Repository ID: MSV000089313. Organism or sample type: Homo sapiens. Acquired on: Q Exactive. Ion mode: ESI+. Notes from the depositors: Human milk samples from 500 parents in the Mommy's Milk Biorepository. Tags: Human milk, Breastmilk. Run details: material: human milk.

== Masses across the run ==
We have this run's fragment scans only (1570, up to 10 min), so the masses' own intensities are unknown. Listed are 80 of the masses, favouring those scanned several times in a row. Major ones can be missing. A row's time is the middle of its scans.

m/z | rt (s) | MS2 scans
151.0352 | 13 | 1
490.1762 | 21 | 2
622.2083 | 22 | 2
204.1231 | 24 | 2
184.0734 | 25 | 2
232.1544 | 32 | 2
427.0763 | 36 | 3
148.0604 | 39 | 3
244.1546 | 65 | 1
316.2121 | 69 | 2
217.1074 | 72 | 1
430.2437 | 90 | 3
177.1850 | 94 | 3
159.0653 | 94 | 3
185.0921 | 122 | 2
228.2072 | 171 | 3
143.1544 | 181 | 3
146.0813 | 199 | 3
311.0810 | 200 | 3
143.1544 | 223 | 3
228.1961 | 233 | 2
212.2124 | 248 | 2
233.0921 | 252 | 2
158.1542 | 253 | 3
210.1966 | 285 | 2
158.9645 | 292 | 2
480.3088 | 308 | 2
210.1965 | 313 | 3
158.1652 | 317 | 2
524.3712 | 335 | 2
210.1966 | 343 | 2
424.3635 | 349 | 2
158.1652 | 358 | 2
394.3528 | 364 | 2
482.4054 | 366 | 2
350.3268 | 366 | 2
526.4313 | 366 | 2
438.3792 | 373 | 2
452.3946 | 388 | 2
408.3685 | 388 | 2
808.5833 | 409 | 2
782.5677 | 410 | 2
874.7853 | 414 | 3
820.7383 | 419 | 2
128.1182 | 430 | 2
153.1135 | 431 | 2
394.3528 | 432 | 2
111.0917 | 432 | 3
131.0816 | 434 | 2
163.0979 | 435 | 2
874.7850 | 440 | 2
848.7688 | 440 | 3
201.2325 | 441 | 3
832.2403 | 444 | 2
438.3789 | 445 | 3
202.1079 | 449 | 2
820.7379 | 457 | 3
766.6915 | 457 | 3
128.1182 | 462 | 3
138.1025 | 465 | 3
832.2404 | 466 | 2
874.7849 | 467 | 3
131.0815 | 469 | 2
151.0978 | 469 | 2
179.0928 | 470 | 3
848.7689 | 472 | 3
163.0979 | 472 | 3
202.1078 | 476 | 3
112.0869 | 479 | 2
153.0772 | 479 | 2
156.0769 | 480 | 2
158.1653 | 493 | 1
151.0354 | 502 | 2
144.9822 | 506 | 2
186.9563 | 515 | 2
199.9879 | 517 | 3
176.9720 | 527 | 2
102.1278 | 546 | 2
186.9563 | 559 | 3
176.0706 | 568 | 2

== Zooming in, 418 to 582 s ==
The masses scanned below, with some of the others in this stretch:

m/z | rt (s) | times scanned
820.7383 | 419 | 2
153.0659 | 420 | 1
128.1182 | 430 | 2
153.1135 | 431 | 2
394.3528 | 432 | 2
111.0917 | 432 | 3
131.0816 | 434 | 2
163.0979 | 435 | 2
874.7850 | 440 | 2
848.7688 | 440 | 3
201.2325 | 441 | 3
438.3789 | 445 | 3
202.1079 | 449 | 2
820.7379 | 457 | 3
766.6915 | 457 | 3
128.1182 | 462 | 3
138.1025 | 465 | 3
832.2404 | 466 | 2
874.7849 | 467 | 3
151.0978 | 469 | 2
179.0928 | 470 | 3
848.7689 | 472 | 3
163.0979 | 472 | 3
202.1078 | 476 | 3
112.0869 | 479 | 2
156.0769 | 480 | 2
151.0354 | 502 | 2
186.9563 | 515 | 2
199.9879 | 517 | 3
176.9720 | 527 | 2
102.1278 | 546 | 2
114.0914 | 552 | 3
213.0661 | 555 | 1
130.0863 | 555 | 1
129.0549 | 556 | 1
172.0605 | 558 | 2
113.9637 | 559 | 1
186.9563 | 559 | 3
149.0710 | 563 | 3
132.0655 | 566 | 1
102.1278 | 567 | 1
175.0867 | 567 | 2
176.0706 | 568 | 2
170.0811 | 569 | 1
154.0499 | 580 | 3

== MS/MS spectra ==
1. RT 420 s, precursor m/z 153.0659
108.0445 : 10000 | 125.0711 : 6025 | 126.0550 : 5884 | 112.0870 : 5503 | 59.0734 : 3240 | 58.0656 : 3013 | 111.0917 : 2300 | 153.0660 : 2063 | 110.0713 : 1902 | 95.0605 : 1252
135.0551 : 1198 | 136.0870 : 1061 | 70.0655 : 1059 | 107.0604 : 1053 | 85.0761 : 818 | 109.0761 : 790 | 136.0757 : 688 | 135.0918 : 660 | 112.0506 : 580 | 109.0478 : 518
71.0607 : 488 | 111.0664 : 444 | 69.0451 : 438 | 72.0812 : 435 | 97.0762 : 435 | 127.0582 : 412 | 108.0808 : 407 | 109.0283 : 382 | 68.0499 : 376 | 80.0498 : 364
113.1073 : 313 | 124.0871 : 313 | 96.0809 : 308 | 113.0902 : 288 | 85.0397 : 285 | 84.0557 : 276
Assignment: C7H9N2O2+; most likely C7H8N2O2 as [M+H]+. No structure assigned. Confidence 0.78.
Annotated peaks: m/z 153.0660 C7H9N2O2+ precursor; m/z 135.0551 C7H7N2O+ (H2O lost); m/z 126.0550 C6H8NO2+ (HCN lost); m/z 125.0711 C6H9N2O+ (CO lost); m/z 109.0761 C6H9N2+ (CO2 lost); m/z 108.0445 C6H6NO+ (CH3NO lost); m/z 107.0604 C6H7N2+ (CH2O2 lost); m/z 97.0762 C5H9N2+ (C2O2 lost); m/z 95.0605 C5H7N2+ (C2H2O2 lost); m/z 71.0607 C3H7N2+ (C4H2O2 lost); m/z 70.0655 C4H8N+ (C3HNO2 lost); m/z 69.0451 C3H5N2+ (C4H4O2 lost)

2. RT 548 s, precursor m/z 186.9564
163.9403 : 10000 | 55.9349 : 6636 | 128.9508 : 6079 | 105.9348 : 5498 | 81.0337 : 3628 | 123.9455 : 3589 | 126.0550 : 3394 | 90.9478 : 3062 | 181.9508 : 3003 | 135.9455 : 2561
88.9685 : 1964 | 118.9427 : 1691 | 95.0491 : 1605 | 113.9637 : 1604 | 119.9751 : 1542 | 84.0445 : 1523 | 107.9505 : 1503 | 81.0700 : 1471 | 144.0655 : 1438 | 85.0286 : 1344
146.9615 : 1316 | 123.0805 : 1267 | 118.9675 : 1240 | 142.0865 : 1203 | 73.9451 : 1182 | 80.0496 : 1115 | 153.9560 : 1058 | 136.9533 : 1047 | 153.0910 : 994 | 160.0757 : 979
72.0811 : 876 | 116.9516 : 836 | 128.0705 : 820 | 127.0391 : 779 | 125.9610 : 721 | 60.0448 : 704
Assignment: Likely inorganic or metal-containing ion. Confidence 0.80.

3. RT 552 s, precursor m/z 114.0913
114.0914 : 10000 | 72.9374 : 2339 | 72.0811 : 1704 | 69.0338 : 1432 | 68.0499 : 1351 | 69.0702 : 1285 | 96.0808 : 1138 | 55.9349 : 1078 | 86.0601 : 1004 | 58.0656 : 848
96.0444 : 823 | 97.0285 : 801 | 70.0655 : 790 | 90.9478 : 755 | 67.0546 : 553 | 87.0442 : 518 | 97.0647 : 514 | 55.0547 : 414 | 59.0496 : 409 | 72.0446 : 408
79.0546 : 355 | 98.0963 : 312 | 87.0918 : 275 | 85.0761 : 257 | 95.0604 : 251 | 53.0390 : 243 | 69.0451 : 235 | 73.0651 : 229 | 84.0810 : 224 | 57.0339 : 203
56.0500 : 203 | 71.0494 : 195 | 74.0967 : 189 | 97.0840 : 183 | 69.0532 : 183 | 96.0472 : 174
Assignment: C6H12NO+; most likely C6H11NO as [M+H]+. No structure assigned. Confidence 0.80.
Annotated peaks: m/z 114.0914 C6H12NO+ precursor; m/z 97.0647 C6H9O+ (NH3 lost); m/z 96.0808 C6H10N+ (H2O lost); m/z 86.0601 C4H8NO+ (C2H4 lost); m/z 84.0810 C5H10N+ (CH2O lost); m/z 79.0546 C6H7+ (H2O + NH3 lost); m/z 73.0651 C4H9O+ (C2H3N lost); m/z 72.0811 C4H10N+ (C2H2O lost); m/z 72.0446 C3H6NO+ (C3H6 lost); m/z 71.0494 C4H7O+ (C2H5N lost); m/z 70.0655 C4H8N+ (C2H4O lost); m/z 69.0702 C5H9+ (CH3NO lost); m/z 69.0338 C4H5O+ (C2H7N lost); m/z 68.0499 C4H6N+ (C2H6O lost); m/z 67.0546 C5H7+ (CH5NO lost); m/z 59.0496 C3H7O+ (C3H5N lost); m/z 58.0656 C3H8N+ (C3H4O lost); m/z 57.0339 C3H5O+ (C3H7N lost); m/z 56.0500 C3H6N+ (C3H6O lost); m/z 55.0547 C4H7+ (C2H5NO lost); m/z 53.0390 C4H5+ (C2H7NO lost)
Candidates for C6H11NO [M+H]+, with the chance of each: Caprolactam, OC1=NCCCCC1: 0.19; 3-iminohexan-2-one, CCCC(=N)C(C)=O: 0.05; other: 0.76

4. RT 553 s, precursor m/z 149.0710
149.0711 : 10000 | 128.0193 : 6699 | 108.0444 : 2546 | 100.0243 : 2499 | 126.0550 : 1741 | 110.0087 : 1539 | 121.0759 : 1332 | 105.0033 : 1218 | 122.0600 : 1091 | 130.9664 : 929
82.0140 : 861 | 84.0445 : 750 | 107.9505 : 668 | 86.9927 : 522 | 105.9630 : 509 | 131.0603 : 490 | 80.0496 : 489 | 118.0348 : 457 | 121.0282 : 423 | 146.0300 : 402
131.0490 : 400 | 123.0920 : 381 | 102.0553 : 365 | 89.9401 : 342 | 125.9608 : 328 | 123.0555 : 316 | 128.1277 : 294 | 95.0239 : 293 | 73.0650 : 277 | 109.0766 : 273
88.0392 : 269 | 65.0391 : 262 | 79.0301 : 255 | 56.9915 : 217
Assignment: The ion is C8H9N2O+. A better scan would help confirm this.

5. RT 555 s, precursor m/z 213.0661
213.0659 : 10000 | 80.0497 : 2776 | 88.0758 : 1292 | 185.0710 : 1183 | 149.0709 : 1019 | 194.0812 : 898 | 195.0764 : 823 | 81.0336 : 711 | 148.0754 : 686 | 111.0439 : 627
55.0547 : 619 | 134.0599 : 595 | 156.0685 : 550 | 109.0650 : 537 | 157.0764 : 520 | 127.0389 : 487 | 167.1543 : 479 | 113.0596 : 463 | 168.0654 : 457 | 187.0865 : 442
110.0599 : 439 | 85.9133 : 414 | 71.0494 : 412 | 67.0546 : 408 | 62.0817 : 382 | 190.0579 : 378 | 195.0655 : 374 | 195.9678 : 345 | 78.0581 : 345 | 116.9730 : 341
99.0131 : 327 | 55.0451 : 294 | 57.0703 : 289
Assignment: C12H9N2O2+; most likely C12H8N2O2 as [M+H]+. No structure assigned.

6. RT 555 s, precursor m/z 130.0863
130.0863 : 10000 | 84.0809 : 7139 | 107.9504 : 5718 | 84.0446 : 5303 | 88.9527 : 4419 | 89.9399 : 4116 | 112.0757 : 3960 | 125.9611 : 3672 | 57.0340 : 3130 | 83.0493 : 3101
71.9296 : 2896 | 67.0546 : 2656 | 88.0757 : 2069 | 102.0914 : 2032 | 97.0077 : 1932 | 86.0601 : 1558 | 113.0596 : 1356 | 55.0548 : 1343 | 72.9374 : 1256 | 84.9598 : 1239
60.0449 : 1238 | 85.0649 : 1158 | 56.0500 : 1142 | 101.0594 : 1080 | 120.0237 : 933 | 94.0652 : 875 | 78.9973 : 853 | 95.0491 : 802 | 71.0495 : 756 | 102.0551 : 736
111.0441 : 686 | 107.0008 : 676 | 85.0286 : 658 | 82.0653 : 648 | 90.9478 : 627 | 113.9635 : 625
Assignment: C6H12NO2+; most likely C6H11NO2 as [M+H]+. No structure assigned. Confidence 0.81.
Annotated peaks: m/z 130.0863 C6H12NO2+ precursor; m/z 113.0596 C6H9O2+ (NH3 lost); m/z 112.0757 C6H10NO+ (H2O lost); m/z 102.0914 C5H12NO+ (CO lost); m/z 102.0551 C4H8NO2+ (C2H4 lost); m/z 101.0594 C5H9O2+ (CH3N lost); m/z 95.0491 C6H7O+ (H2O + NH3 lost); m/z 94.0652 C6H8N+ (2 H2O lost); m/z 88.0757 C4H10NO+ (C2H2O lost); m/z 86.0601 C4H8NO+ (C2H4O lost); m/z 85.0649 C5H9O+ (CH3NO lost); m/z 85.0286 C4H5O2+ (C2H7N lost); m/z 84.0809 C5H10N+ (CH2O2 lost); m/z 84.0446 C4H6NO+ (C2H6O lost); m/z 83.0493 C5H7O+ (CH5NO lost); m/z 82.0653 C5H8N+ (CH4O2 lost); m/z 71.0495 C4H7O+ (C2H5NO lost); m/z 67.0546 C5H7+ (CH5NO2 lost); m/z 60.0449 C2H6NO+ (C4H6O lost); m/z 57.0340 C3H5O+ (C3H7NO lost); m/z 56.0500 C3H6N+ (C3H6O2 lost); m/z 55.0548 C4H7+ (C2H5NO2 lost)

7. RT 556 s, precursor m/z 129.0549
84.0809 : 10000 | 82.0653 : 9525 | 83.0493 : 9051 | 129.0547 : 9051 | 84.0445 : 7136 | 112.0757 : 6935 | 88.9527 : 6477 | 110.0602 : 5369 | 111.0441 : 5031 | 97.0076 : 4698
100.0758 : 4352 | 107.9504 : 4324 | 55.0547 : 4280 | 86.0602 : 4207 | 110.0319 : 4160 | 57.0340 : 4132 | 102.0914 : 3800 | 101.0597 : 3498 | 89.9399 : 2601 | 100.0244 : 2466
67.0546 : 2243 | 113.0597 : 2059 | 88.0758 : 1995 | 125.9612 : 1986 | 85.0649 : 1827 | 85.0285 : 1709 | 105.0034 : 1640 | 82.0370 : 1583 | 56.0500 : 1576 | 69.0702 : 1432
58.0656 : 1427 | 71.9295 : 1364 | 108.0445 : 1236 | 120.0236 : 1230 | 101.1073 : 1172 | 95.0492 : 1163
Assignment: Losses from the precursor: H2O to 111.0441, CO to 101.0597, CH2O2 to 83.0493, C2H2O3 to 55.0547. Low-mass fragments fit 113.0597 C6H9O2+, 111.0441 C6H7O2+, 101.0597 C5H9O2+, 95.0492 C6H7O+, 85.0649 C5H9O+, 85.0285 C4H5O2+, 84.0445 C4H6NO+, 83.0493 C5H7O+, 69.0702 C5H9+, 67.0546 C5H7+, 57.0340 C3H5O+, 56.0500 C3H6N+, 55.0547 C4H7+. Often a marker: 84.0445 (glutamate or glutamine fragment); isomers are possible. No formula scored well. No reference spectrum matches.

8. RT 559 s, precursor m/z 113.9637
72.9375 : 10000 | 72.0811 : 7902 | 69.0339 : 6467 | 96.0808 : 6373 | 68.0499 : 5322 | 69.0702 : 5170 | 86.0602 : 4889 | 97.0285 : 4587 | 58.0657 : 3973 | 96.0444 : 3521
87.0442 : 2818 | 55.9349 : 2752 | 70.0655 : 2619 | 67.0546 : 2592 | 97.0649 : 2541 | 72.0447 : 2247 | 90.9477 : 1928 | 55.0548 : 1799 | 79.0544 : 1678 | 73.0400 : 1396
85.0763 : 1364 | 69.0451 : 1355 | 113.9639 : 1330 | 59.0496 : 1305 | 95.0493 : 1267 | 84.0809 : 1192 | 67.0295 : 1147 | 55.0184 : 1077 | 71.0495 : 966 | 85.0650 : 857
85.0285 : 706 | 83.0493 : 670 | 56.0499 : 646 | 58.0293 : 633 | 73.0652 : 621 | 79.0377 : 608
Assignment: Reads as iron adduct ion (FeC2H4NO+). A better scan would help confirm this. Confidence 0.95.

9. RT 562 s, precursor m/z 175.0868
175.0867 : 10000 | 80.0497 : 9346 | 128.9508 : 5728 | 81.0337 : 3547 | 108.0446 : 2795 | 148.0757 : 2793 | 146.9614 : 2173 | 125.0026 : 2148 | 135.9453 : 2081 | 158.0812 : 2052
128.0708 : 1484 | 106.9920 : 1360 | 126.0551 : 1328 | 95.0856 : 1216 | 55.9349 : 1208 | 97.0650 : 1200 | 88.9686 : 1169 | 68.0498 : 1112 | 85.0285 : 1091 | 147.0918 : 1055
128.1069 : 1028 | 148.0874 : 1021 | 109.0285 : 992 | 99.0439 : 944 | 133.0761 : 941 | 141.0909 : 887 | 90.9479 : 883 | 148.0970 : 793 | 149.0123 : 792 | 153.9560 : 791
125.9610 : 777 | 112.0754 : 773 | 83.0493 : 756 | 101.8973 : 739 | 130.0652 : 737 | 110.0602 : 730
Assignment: Tentative composition C10H11N2O+. A better scan would help confirm this.

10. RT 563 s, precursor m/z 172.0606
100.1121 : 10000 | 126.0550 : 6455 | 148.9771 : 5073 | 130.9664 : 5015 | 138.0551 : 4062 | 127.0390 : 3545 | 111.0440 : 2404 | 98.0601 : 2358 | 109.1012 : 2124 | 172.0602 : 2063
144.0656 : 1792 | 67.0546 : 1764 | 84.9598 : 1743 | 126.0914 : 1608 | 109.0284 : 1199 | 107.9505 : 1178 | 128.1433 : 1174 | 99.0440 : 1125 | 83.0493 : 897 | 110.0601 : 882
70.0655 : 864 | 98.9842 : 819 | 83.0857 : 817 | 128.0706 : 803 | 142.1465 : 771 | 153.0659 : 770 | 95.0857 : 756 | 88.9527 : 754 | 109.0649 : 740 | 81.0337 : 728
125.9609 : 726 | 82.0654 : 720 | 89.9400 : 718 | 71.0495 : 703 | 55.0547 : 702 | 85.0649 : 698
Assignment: The ion is C7H10NO4+. Another ion of the same compound would help confirm this.

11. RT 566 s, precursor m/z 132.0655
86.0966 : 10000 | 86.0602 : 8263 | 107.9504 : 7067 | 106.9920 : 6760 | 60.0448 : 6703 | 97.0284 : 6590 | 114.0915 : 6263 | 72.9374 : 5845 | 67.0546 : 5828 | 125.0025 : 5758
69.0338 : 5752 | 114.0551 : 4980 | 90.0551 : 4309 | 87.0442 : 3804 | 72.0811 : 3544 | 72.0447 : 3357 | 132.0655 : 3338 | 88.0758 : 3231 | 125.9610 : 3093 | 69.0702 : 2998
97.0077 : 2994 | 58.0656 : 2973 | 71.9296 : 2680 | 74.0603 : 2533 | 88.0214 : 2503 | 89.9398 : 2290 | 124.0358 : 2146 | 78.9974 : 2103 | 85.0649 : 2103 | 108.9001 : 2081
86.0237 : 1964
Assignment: C5H10NO3+; most likely C5H9NO3 as [M+H]+. No structure assigned.

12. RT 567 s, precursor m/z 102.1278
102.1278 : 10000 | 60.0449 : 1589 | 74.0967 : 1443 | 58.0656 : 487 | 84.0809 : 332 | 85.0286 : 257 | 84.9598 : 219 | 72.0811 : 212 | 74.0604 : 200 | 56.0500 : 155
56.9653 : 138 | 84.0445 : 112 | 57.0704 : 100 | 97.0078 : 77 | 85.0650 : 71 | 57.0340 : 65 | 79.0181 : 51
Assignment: C6H16N+; most likely C6H15N as [M+H]+. No structure assigned.

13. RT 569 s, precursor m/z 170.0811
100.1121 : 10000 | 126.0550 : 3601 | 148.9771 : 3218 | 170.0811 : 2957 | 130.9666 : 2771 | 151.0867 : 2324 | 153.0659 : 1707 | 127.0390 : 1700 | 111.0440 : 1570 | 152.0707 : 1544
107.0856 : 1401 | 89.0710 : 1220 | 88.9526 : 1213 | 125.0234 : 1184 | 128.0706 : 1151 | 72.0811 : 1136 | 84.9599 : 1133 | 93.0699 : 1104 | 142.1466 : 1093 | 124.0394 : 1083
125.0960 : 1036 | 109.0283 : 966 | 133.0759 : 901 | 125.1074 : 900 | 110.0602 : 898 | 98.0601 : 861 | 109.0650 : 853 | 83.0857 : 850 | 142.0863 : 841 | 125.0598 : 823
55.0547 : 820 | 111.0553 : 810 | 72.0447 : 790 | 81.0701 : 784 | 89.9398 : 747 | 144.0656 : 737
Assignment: Tentative composition C8H12NO3+. Much of the strong signal is not assigned to this ion.

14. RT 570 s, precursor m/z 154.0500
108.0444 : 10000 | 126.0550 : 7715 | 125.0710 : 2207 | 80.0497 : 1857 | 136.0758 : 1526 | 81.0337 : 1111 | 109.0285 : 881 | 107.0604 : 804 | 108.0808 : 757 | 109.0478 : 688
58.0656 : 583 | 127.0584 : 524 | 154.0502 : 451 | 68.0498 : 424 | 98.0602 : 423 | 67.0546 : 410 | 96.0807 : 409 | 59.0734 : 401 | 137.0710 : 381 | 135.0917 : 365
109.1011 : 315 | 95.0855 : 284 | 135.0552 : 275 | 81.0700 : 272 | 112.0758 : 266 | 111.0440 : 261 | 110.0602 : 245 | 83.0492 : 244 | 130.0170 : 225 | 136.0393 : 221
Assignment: C7H8NO3+; most likely C7H7NO3 as [M+H]+. No structure assigned. Confidence 0.81.
Annotated peaks: m/z 154.0502 C7H8NO3+ precursor; m/z 126.0550 C6H8NO2+ (CO lost); m/z 109.0285 C6H5O2+ (CH3NO lost); m/z 108.0444 C6H6NO+ (CH2O2 lost); m/z 98.0602 C5H8NO+ (C2O2 lost); m/z 81.0337 C5H5O+ (C2H3NO2 lost); m/z 80.0497 C5H6N+ (C2H2O3 lost); m/z 68.0498 C4H6N+ (C3H2O3 lost); m/z 67.0546 C5H7+ (C2HNO3 lost)

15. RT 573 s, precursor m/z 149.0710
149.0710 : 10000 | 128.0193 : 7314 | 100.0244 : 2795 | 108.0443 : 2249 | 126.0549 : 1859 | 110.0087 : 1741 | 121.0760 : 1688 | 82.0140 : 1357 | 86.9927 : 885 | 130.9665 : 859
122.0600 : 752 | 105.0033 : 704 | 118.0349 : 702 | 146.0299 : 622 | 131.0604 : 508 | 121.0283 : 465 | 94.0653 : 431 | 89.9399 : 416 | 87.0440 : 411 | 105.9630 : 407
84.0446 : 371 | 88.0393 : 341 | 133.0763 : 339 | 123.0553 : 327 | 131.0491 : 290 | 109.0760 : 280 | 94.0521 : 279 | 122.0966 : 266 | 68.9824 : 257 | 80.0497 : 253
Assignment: The ion is C8H9N2O+. Another ion of the same compound would help confirm this.

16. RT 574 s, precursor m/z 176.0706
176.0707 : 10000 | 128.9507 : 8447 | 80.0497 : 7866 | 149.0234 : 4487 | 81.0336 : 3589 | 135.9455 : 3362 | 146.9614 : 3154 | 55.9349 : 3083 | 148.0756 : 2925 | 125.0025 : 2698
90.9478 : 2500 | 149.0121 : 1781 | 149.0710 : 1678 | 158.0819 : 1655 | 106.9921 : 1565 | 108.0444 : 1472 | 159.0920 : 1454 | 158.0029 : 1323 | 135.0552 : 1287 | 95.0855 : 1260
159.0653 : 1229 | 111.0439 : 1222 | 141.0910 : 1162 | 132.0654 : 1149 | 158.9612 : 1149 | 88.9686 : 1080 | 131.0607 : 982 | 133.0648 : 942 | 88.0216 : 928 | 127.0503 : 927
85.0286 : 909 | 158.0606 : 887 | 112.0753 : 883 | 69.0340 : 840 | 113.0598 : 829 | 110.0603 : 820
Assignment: Tentative composition C10H10NO2+. Possibly formed in the source. Much of the strong signal is not assigned to this ion.

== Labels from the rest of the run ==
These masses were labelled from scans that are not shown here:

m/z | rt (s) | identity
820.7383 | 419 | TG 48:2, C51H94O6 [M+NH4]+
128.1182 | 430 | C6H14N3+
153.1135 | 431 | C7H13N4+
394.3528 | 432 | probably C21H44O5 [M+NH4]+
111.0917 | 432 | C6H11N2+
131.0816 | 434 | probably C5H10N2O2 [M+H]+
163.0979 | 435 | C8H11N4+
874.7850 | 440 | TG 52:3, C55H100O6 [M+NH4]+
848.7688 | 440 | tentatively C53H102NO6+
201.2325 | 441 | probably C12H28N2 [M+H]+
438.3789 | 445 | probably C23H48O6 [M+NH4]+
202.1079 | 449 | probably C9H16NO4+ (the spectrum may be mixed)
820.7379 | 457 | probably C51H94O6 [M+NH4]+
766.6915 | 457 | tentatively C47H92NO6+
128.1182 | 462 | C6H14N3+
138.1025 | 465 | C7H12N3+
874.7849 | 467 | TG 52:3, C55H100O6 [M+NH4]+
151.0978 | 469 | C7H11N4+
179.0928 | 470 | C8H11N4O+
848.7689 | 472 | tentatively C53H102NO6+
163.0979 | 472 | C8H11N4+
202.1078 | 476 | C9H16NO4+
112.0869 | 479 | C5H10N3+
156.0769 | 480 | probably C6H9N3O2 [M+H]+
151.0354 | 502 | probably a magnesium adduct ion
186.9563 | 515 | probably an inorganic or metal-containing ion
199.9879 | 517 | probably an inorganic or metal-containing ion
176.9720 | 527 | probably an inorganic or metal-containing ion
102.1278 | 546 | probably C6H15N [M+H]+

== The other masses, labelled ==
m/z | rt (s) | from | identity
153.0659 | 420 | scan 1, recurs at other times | probably C7H8N2O2 [M+H]+ (perhaps background, or a peak's tail)
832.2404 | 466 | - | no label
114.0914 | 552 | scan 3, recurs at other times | probably C6H11NO [M+H]+ (perhaps background, or a peak's tail)
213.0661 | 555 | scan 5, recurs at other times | probably C12H8N2O2 [M+H]+ (perhaps background, or a peak's tail)
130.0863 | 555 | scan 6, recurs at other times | probably C6H11NO2 [M+H]+ (perhaps background, or a peak's tail)
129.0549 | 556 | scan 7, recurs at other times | no label (perhaps background, or a peak's tail)
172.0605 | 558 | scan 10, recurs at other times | probably C7H10NO4+ (perhaps background, or a peak's tail)
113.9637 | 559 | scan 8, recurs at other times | probably an iron adduct ion (perhaps background, or a peak's tail)
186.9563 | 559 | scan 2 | probably an inorganic or metal-containing ion
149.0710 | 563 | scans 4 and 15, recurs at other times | probably C8H9N2O+ (perhaps background, or a peak's tail)
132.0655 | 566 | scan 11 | probably C5H9NO3 [M+H]+
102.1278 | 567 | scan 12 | probably C6H15N [M+H]+
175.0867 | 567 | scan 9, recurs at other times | tentatively C10H11N2O+ (perhaps background, or a peak's tail)
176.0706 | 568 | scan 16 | tentatively C10H10NO2+ (the spectrum may be mixed)
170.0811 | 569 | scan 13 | tentatively C8H12NO3+ (the spectrum may be mixed)
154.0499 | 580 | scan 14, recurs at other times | probably C7H7NO3 [M+H]+ (perhaps background, or a peak's tail)